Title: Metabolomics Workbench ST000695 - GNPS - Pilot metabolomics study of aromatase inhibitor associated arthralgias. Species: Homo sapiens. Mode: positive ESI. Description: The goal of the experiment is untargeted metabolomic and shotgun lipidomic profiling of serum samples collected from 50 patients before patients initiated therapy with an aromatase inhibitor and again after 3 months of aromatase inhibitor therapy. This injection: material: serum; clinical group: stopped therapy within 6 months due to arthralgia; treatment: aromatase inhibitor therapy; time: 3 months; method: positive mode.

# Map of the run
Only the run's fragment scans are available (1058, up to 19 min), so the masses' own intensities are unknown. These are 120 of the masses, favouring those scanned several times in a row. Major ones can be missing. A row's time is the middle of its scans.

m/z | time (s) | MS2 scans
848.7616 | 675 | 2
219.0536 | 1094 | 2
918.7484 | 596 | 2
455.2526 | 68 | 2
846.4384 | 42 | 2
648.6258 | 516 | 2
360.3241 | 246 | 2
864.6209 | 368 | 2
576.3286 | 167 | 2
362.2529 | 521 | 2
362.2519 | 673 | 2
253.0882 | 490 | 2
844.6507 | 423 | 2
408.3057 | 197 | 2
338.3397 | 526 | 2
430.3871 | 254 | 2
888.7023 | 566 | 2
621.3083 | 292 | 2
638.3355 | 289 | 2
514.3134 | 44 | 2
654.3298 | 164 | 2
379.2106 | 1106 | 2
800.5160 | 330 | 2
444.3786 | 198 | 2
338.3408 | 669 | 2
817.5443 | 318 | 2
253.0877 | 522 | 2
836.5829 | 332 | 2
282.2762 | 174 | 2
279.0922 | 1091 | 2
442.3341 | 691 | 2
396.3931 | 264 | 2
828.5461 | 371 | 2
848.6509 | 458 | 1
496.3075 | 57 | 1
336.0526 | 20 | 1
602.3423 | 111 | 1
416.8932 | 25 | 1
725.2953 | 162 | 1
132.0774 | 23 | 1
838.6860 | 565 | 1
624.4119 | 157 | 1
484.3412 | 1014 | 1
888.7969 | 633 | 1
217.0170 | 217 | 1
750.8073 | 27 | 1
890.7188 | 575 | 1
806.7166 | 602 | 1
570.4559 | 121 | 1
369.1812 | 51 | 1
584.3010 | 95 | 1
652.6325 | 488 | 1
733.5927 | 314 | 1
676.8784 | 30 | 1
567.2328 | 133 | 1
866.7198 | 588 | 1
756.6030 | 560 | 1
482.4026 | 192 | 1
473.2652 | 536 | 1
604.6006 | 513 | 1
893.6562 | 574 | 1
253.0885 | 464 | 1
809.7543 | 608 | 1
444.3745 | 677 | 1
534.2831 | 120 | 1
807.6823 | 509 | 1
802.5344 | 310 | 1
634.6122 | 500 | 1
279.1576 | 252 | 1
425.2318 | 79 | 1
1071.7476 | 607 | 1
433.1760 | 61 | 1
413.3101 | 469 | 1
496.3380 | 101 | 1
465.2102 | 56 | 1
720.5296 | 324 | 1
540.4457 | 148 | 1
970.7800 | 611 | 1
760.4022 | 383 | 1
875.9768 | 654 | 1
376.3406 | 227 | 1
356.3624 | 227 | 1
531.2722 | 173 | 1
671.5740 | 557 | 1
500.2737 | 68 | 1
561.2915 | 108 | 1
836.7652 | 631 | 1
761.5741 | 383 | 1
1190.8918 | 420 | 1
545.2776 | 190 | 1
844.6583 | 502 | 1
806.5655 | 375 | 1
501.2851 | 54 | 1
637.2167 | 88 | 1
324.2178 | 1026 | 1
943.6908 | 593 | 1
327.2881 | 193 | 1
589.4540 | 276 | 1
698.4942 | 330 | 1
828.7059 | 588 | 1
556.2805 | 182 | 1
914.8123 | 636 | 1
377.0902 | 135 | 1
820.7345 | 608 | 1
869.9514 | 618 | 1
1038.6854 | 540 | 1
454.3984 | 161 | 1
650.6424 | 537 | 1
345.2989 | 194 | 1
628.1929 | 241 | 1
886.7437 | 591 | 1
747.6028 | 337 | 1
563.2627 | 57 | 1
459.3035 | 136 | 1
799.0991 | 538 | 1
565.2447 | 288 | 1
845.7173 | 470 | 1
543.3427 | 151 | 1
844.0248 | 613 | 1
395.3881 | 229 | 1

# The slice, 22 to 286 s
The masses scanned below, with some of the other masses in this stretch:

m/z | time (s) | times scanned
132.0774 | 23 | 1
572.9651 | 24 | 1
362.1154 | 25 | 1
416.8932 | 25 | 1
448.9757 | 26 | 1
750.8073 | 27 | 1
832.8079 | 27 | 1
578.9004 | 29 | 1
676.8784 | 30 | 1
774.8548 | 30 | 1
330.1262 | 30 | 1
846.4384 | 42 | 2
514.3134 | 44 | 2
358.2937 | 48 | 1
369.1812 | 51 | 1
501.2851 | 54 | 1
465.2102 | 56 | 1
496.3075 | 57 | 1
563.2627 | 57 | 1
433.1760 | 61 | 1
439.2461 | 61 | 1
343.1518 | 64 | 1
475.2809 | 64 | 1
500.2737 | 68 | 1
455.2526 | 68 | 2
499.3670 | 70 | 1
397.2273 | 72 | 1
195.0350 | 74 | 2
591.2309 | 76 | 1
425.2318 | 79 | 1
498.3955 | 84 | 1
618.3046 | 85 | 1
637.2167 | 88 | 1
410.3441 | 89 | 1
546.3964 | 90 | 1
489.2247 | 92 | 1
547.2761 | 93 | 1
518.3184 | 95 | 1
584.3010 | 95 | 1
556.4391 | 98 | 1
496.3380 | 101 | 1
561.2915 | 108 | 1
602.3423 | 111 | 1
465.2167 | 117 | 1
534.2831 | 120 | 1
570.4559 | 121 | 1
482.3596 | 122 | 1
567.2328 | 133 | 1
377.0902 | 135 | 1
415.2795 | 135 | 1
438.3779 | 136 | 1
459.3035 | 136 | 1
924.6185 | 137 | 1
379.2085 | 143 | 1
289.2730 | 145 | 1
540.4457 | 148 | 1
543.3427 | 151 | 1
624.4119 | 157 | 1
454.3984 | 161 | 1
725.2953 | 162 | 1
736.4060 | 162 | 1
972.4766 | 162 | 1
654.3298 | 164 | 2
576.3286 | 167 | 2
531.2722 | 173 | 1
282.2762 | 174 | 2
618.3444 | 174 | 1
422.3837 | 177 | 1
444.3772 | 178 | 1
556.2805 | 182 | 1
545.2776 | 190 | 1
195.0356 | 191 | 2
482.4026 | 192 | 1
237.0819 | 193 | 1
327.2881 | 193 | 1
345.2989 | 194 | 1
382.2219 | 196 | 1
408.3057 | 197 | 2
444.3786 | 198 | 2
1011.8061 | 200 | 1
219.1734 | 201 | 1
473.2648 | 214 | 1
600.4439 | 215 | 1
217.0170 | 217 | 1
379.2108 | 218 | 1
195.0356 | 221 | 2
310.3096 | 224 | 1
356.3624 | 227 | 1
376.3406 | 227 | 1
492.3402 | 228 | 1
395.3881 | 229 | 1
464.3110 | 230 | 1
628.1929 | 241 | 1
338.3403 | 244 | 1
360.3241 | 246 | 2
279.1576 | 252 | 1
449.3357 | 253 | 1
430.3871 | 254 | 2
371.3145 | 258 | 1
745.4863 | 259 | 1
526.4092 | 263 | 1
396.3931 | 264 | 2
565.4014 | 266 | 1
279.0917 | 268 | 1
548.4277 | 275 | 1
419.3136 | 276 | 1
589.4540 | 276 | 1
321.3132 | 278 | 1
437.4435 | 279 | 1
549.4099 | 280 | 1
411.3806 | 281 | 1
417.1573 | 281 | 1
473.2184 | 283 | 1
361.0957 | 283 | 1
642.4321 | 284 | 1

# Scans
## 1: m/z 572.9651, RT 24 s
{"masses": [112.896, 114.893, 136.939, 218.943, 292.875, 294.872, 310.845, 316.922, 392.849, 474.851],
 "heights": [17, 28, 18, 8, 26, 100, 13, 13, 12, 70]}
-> Reads as inorganic or metal-containing ion.

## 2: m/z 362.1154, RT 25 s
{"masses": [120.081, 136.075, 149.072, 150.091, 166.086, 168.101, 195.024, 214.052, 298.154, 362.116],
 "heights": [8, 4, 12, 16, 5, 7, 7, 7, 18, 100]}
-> Best structure, with high confidence: Omeprazole sulfone, COc1ccc2nc(S(=O)(=O)Cc3ncc(C)c(OC)c3C)[nH]c2c1 (C17H19N3O4S, [M+H]+).
Structure candidates for C17H19N3O4S [M+H]+, most likely first:
  Omeprazole sulfone, COc1ccc2nc(S(=O)(=O)Cc3ncc(C)c(OC)c3C)[nH]c2c1: 92%
  none of these: 8%
Peaks:
  m/z 362.116 C17H20N3O4S+ precursor
  m/z 298.154 C17H20N3O2+ (loss of O2S)
  m/z 168.101 C9H14NO2+ (loss of C8H6N2O2S)
  m/z 166.086 C9H12NO2+ (loss of C8H8N2O2S)
  m/z 150.091 C9H12NO+ (*Cc1ncc(C)c(OC)c1C)
  m/z 149.072 C8H9N2O+ (*c1nc2ccc(OC)cc2[nH]1)
  m/z 136.075 C8H10NO+ (*c1ncc(C)c(OC)c1C)
  m/z 120.081 C8H10N+

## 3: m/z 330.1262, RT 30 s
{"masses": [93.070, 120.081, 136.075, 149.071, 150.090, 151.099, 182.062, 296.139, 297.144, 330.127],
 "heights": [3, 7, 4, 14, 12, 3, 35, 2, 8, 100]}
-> [M+H]+ of Ufiprazole (C17H19N3O2S); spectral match. COc1ccc2[nH]c(SCc3ncc(C)c(OC)c3C)nc2c1.
Peaks:
  m/z 330.127 C17H20N3O2S+ precursor
  m/z 296.139 C17H18N3O2+ (loss of H2S)
  m/z 182.062 C9H12NOS+ (*SCc1ncc(C)c(OC)c1C)
  m/z 150.090 C9H12NO+ (*Cc1ncc(C)c(OC)c1C)
  m/z 149.071 C8H9N2O+ (*c1nc2cc(OC)ccc2[nH]1)
  m/z 136.075 C8H10NO+ (*c1ncc(C)c(OC)c1C)
  m/z 120.081 C8H10N+
  m/z 93.070 C7H9+

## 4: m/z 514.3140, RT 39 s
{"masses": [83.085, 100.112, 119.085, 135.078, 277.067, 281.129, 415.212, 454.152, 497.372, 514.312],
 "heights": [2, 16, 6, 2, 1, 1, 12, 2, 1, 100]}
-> Low-mass fragments fit 100.112 C6H14N+, 83.085 C6H11+.

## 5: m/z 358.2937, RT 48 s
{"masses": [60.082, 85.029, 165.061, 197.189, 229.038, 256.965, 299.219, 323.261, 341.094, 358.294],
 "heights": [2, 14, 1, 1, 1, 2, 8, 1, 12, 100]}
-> Composition C20H40NO4+; not identified further.

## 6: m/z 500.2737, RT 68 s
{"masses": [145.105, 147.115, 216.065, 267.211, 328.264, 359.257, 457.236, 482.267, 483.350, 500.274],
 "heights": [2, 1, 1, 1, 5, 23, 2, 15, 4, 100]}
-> Probably LPE 20:5, C25H42NO7P, as [M+H]+.
Peaks:
  m/z 500.274 C25H43NO7P+ precursor
  m/z 482.267 C25H41NO6P+ (loss of H2O)
  m/z 457.236 C23H38O7P+ (loss of C2H5N)
  m/z 359.257 C23H35O3+ (loss of C2H8NO4P)
  m/z 328.264 C22H34NO+ (loss of C3H9O6P)
  m/z 267.211 C20H27+
  m/z 216.065 C12H10NO3+

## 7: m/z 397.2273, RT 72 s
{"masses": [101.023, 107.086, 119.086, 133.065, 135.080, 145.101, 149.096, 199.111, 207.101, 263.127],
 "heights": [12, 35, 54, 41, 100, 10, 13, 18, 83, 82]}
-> Low-mass fragments fit 145.101 C11H13+, 119.086 C9H11+, 107.086 C8H11+, 101.023 C4H5O3+.

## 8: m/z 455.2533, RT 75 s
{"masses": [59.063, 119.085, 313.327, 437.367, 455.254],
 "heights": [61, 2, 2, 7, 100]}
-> Composition C26H35N2O5+; not identified further. This ion alone may not settle the call.

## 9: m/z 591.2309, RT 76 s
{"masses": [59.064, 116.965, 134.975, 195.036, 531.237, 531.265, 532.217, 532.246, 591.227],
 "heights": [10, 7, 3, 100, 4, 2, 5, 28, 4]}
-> Ion C33H36FN2O5S+; neutral C33H35FN2O5S, RDBE 17; structure open.
Peaks:
  m/z 591.227 C33H36FN2O5S+ precursor
  m/z 532.246 C32H35FNO5+ (loss of CHNS)
  m/z 532.217 C31H34NO5S+ (loss of C2H2FN)
  m/z 116.965 C3HO3S+

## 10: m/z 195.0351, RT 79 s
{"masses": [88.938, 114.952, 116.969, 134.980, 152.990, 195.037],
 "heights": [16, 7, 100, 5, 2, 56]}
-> Reads as inorganic or metal-containing ion.

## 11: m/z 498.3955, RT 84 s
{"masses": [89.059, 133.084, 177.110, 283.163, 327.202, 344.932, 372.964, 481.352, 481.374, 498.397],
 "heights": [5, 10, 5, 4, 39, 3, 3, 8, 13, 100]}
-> C25H56NO8+; most likely C25H52O8 as [M+NH4]+. No structure assigned.
Peaks:
  m/z 498.397 C25H56NO8+ precursor
  m/z 481.374 C25H53O8+ (loss of NH3)
  m/z 327.202 C14H31O8+ (loss of C11H25N)
  m/z 89.059 C4H9O2+

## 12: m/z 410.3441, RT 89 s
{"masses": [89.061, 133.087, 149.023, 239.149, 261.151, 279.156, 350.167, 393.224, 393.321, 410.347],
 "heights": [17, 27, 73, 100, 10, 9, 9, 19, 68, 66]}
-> C21H48NO6+; most likely C21H44O6 as [M+NH4]+. No structure assigned.
Structure candidates for C21H44O6 [M+NH4]+, most likely first:
  2-[2-[2-[2-(2-undecoxyethoxy)ethoxy]ethoxy]ethoxy]ethanol, CCCCCCCCCCCOCCOCCOCCOCCOCCO: 38%
  CCCCCCC(C)CCCOCCOCCOCCOCCOCCO: 10%
  CCCCCCCC(C)CCOCCOCCOCCOCCOCCO: 10%
  CC(C)CCCCCCCCOCCOCCOCCOCCOCCO: 4%
  CCCCC(CC)CCCCOCCOCCOCCOCCOCCO: 3%
  none of these: 35%
Peaks:
  m/z 410.347 C21H48NO6+ precursor
  m/z 393.321 C21H45O6+ (loss of NH3)
  m/z 239.149 C10H23O6+ (loss of C11H25N)

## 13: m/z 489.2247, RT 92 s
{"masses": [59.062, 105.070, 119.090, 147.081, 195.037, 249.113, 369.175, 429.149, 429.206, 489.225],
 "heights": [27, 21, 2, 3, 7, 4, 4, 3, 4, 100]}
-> Mass differences fit C2H4O2 to 429.206. Low-mass fragments fit 105.070 C8H9+.

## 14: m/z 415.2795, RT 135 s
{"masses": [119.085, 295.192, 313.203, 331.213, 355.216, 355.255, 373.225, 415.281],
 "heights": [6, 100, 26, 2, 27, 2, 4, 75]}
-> Composition C21H44KO5+; not identified further. This ion alone may not settle the call. Much of the strong signal is not assigned to this ion.

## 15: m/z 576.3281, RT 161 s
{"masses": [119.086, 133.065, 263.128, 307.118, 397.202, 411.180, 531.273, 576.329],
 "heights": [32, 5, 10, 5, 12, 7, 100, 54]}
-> Mass differences fit C2H7N to 531.273. Low-mass fragments fit 119.086 C9H11+. Tentative formulas, best first: C28H51NO9P+, score 0.42.

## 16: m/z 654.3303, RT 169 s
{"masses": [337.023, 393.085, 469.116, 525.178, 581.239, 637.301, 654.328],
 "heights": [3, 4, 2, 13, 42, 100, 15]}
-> Ion formula probably C33H54NO8P2+.
Structure candidates for C33H50O8P2 [M+NH4]+, most likely first:
  CC(C)(C)c1ccc(OP2(=O)OCC3(CO2)COP(=O)(Oc2ccc(C(C)(C)C)cc2C(C)(C)C)OC3)c(C(C)(C)C)c1: 38%
  none of these: 62%
Peaks:
  m/z 654.328 C33H54NO8P2+ precursor
  m/z 637.301 C33H51O8P2+ (loss of NH3)
  m/z 581.239 C29H43O8P2+ (loss of C4H11N)
  m/z 525.178 C25H35O8P2+ (loss of C8H19N)

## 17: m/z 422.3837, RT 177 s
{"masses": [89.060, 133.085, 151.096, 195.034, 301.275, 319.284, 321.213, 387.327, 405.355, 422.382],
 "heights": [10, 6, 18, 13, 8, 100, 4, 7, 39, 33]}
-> C23H52NO5+; most likely C23H48O5 as [M+NH4]+. No structure assigned. Likely class: Organooxygen compounds.
Peaks:
  m/z 422.382 C23H52NO5+ precursor
  m/z 405.355 C23H49O5+ (loss of NH3)
  m/z 319.284 C18H39O4+ (loss of C5H13NO)
  m/z 151.096 C6H15O4+

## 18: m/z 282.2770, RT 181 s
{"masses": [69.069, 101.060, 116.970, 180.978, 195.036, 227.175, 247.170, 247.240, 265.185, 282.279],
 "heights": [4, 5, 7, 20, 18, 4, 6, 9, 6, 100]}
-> Ion formula probably C18H36NO+.

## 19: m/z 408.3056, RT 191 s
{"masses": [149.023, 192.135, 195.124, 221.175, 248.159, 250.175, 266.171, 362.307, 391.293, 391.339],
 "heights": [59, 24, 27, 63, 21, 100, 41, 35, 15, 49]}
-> No confident match or formula.

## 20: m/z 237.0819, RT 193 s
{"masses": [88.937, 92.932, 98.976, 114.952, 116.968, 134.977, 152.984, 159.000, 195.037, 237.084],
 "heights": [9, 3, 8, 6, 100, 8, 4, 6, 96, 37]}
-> Reads as inorganic or metal-containing ion.

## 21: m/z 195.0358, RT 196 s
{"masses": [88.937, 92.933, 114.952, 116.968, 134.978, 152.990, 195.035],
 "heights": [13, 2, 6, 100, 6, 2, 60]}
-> Reads as inorganic or metal-containing ion.

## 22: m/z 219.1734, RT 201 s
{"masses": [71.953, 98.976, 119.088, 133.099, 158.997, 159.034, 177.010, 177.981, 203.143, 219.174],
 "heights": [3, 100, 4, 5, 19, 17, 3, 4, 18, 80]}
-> Ion formula probably C15H23O+. The call may need more than this one scan. Much of the strong signal is not assigned to this ion.

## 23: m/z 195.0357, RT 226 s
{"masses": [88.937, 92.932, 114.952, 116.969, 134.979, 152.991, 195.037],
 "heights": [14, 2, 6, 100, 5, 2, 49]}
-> Reads as inorganic or metal-containing ion.

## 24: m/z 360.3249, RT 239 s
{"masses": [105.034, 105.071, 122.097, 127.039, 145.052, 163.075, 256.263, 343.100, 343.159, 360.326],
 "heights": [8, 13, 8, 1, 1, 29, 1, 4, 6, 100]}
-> Composition C24H42NO+; not identified further.

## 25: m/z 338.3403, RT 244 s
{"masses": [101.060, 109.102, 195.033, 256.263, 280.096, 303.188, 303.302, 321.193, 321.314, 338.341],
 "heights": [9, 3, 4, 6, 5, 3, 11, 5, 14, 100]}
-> Composition C22H44NO+; not identified further.

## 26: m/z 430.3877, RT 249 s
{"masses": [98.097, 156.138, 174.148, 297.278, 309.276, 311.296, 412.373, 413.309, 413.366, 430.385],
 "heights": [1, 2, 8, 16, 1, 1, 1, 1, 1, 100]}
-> Tentative formulas, best first: C25H52NO4+, score 0.86. Assuming C25H52NO4+: peaks explained: 311.296 C20H39O2+, 297.278 C19H37O2+, 174.148 C9H20NO2+, 156.138 C9H18NO+, 98.097 C6H12N+.

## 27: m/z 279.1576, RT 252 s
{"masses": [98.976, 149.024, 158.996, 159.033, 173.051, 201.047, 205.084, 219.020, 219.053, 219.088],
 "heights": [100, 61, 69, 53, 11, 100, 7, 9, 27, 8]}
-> Ion formula probably C16H23O4+. May be an in-source fragment. Much of the strong signal is not assigned to this ion.

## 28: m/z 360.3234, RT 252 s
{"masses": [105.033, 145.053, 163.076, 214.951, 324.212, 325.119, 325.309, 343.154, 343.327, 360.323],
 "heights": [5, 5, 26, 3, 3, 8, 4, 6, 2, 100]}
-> Ion formula probably C24H42NO+. This scan alone may not settle the call.

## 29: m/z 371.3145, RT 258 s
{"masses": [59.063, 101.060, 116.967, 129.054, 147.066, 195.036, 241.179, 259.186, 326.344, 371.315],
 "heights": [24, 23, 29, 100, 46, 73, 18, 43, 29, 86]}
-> Likely Di(2-ethylhexyl) adipate, CCCCC(CC)COC(=O)CCCCC(=O)OCC(CC)CCCC (C22H42O4, [M+H]+).

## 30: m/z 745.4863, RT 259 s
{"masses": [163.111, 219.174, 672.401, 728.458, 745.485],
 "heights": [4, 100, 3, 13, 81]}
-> [M+NH4]+ of C44H61N3O6; best candidate, uncertain: CC(C)(C)c1cc(Cn2c(=O)n(Cc3cc(C(C)(C)C)c(O)c(C(C)(C)C)c3)c(=O)n(Cc3cc(C(C)(C)C)c(O)c(C(C)(C)C)c3)c2=O)ccc1O.
Structure candidates for C44H61N3O6 [M+NH4]+, most likely first:
  CC(C)(C)c1cc(Cn2c(=O)n(Cc3cc(C(C)(C)C)c(O)c(C(C)(C)C)c3)c(=O)n(Cc3cc(C(C)(C)C)c(O)c(C(C)(C)C)c3)c2=O)ccc1O: 67%
  none of these: 33%
Peaks:
  m/z 745.485 C44H65N4O6+ precursor
  m/z 219.174 C15H23O+
  m/z 163.111 C11H15O+

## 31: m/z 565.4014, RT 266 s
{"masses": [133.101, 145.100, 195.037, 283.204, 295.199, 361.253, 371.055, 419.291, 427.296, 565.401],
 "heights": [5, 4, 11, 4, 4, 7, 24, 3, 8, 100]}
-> Low-mass fragments fit 133.101 C10H13+.

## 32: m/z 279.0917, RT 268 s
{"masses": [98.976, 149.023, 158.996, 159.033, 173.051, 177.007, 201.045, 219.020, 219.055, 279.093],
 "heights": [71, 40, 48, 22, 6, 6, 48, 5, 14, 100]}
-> Composition C18H16OP+; not identified further. Much of the strong signal is not assigned to this ion.

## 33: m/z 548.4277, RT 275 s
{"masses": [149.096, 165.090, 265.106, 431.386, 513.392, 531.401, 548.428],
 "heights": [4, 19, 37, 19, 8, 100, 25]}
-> vitamin e succinate, Cc1c(C)c2c(c(C)c1OC(=O)CCC(=O)O)CCC(C)(CCCC(C)CCCC(C)CCCC(C)C)O2 or a close isomer (C33H54O5, [M+NH4]+).
Peaks:
  m/z 548.428 C33H58NO5+ precursor
  m/z 531.401 C33H55O5+ (loss of NH3)
  m/z 513.392 C33H53O4+ (loss of H2O + NH3)
  m/z 431.386 C29H51O2+ (loss of C4H7NO3)
  m/z 265.106 C14H17O5+
  m/z 165.090 C10H13O2+

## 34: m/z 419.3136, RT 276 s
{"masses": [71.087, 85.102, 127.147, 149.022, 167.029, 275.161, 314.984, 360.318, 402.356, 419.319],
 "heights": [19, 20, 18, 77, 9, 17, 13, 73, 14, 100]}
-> Composition C26H43O4+; not identified further. This scan alone may not settle the call. Much of the strong signal is not assigned to this ion.

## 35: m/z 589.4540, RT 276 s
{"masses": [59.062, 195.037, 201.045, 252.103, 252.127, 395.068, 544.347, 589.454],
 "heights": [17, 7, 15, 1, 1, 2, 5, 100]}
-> Composition C35H61N2O5+; not identified further. This ion alone may not settle the call.

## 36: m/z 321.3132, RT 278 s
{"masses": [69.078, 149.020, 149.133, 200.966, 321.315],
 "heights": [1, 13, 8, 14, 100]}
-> Composition C22H41O+; not identified further. This scan alone may not settle the call.

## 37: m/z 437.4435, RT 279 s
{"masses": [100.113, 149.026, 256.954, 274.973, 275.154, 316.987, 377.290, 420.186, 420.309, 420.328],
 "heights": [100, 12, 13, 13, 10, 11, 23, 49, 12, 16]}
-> Composition C28H57N2O+; not identified further. This scan alone may not settle the call.

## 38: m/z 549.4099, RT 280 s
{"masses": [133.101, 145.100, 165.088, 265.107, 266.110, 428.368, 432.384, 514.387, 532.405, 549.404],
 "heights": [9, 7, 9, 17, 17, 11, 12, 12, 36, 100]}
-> Low-mass fragments fit 133.101 C10H13+.

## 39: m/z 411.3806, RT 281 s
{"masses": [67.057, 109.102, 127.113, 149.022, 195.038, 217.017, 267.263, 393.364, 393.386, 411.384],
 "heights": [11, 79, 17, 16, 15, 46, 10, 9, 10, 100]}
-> Ion formula probably C26H51O3+. This ion alone may not settle the call.

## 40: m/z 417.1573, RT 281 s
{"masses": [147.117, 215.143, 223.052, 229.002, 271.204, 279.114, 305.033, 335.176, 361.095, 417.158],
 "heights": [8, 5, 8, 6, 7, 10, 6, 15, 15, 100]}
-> [M+H]+ of C19H30O6P2; best candidate, uncertain: CC(C)(C)c1ccc(OP2OCC3(COP(O)OC3)CO2)c(C(C)(C)C)c1.
Structure candidates for C19H30O6P2 [M+H]+, most likely first:
  CC(C)(C)c1ccc(OP2OCC3(COP(O)OC3)CO2)c(C(C)(C)C)c1: 53%
  none of these: 47%
Peaks:
  m/z 417.158 C19H31O6P2+ precursor
  m/z 361.095 C15H23O6P2+ (loss of C4H8)
  m/z 335.176 C19H28O3P+ (loss of H3O3P)
  m/z 305.033 C11H15O6P2+ (loss of C8H16)
  m/z 229.002 C5H11O6P2+ (loss of C14H20)
  m/z 223.052 C11H12O3P+ (loss of C8H19O3P)
  m/z 215.143 C15H19O+
  m/z 147.117 C11H15+

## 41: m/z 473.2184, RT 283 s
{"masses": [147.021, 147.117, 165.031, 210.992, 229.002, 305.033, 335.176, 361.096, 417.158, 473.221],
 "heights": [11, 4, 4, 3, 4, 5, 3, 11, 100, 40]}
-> Mass differences fit C4H8 to 417.158. Tentative formulas, best first: C23H39O6P2+, score 0.20.

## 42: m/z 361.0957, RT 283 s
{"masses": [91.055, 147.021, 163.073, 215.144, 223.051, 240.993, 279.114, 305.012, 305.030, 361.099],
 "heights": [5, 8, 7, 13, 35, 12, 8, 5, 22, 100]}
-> Ion formula probably C15H23O6P2+. May be an in-source fragment.

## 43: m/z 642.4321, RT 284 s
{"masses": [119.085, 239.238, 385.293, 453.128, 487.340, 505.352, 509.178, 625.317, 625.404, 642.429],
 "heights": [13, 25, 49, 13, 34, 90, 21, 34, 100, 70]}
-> Tentative formulas, best first: C31H65NO10P+, score 0.25; C33H60N3O9+, score 0.14.

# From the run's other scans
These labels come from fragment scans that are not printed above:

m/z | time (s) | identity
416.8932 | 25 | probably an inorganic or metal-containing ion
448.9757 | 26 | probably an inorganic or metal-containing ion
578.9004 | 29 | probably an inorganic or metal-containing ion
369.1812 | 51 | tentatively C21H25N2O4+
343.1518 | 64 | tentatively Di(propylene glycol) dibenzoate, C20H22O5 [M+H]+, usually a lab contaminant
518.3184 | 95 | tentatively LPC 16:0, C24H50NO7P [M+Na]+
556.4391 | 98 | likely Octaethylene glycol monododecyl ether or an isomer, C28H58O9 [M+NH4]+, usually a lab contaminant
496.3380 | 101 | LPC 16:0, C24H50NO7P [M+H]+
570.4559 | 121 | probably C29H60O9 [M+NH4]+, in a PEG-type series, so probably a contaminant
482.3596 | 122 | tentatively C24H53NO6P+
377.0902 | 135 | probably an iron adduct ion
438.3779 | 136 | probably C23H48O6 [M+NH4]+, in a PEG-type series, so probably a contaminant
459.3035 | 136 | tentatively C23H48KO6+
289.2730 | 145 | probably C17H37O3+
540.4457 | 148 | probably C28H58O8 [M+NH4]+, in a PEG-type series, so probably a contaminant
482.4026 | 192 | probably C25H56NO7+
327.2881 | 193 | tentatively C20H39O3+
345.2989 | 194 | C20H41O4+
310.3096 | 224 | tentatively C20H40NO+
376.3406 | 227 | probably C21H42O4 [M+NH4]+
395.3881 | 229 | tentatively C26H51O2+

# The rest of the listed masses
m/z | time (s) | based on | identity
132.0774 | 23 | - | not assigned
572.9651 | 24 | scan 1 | probably an inorganic or metal-containing ion
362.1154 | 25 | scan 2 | Omeprazole sulfone, C17H19N3O4S [M+H]+
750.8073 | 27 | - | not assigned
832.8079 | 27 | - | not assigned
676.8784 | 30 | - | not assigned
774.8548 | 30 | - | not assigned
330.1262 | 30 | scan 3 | putatively Ufiprazole, C17H19N3O2S [M+H]+
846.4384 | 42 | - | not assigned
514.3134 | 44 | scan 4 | not assigned
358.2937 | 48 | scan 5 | probably C20H40NO4+
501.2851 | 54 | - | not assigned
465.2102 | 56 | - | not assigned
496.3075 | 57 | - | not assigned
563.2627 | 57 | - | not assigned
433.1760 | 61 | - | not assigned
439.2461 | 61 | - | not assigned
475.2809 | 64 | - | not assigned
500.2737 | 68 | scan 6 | likely LPE 20:5, C25H42NO7P [M+H]+
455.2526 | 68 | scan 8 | probably C26H35N2O5+
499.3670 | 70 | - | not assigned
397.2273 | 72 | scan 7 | not assigned
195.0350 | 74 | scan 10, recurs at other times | probably an inorganic or metal-containing ion (perhaps background, or a peak's tail)
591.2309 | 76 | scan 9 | C33H36FN2O5S+
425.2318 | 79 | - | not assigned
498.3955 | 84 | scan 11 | probably C25H52O8 [M+NH4]+
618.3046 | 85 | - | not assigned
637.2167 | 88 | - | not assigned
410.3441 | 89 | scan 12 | probably C21H44O6 [M+NH4]+
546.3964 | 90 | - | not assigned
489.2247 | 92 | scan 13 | not assigned
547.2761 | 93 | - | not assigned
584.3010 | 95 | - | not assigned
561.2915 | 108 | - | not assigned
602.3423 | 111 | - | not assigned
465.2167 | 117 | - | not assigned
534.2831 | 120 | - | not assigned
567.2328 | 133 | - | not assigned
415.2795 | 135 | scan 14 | probably C21H44KO5+ (the spectrum may be mixed)
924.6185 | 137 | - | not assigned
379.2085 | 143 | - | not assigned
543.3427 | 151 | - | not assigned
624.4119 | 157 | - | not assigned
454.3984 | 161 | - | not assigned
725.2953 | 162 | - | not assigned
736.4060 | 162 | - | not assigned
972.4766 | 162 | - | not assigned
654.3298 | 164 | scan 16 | tentatively C33H54NO8P2+
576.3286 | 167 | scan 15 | not assigned
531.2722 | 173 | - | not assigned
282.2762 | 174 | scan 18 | tentatively C18H36NO+
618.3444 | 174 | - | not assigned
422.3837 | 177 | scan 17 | probably C23H48O5 [M+NH4]+
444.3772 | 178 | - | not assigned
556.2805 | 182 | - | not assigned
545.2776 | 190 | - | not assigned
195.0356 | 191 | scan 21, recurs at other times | probably an inorganic or metal-containing ion (perhaps background, or a peak's tail)
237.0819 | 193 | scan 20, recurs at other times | probably an inorganic or metal-containing ion (perhaps background, or a peak's tail)
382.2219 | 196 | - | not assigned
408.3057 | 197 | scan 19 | not assigned
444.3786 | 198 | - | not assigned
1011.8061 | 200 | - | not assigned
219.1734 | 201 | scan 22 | tentatively C15H23O+ (the spectrum may be mixed)
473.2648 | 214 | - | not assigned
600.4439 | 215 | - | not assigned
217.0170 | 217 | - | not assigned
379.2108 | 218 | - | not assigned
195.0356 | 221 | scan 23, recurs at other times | probably an inorganic or metal-containing ion (perhaps background, or a peak's tail)
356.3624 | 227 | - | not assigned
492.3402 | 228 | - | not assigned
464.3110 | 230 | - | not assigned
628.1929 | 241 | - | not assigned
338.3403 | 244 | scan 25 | probably C22H44NO+
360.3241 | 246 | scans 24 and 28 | probably C24H42NO+
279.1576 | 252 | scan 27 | tentatively C16H23O4+ (the spectrum may be mixed)
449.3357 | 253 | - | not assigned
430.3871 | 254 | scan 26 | not assigned
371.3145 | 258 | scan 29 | likely Di(2-ethylhexyl) adipate, C22H42O4 [M+H]+, usually a lab contaminant
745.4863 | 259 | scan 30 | tentatively CC(C)(C)c1cc(Cn2c(=O)n(Cc3cc(C(C)(C)C)c(O)c(C(C)(C)C)c3)c(=O)n(Cc3cc(C(C)(C)C)c(O)c(C(C)(C)C)c3)c2=O)ccc1O, C44H61N3O6 [M+NH4]+, usually a lab contaminant
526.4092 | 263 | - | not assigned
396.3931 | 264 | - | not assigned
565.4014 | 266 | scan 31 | not assigned
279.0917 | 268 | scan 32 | probably C18H16OP+ (the spectrum may be mixed)
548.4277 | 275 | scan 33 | vitamin e succinate or an isomer, C33H54O5 [M+NH4]+
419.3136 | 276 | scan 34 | probably C26H43O4+ (the spectrum may be mixed)
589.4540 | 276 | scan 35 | probably C35H61N2O5+
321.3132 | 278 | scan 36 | probably C22H41O+
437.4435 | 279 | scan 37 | probably C28H57N2O+
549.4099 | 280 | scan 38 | not assigned
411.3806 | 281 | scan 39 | tentatively C26H51O3+
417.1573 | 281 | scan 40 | tentatively CC(C)(C)c1ccc(OP2OCC3(COP(O)OC3)CO2)c(C(C)(C)C)c1, C19H30O6P2 [M+H]+, usually a lab contaminant
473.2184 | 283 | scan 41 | not assigned
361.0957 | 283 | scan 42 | tentatively C15H23O6P2+
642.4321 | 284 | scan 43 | not assigned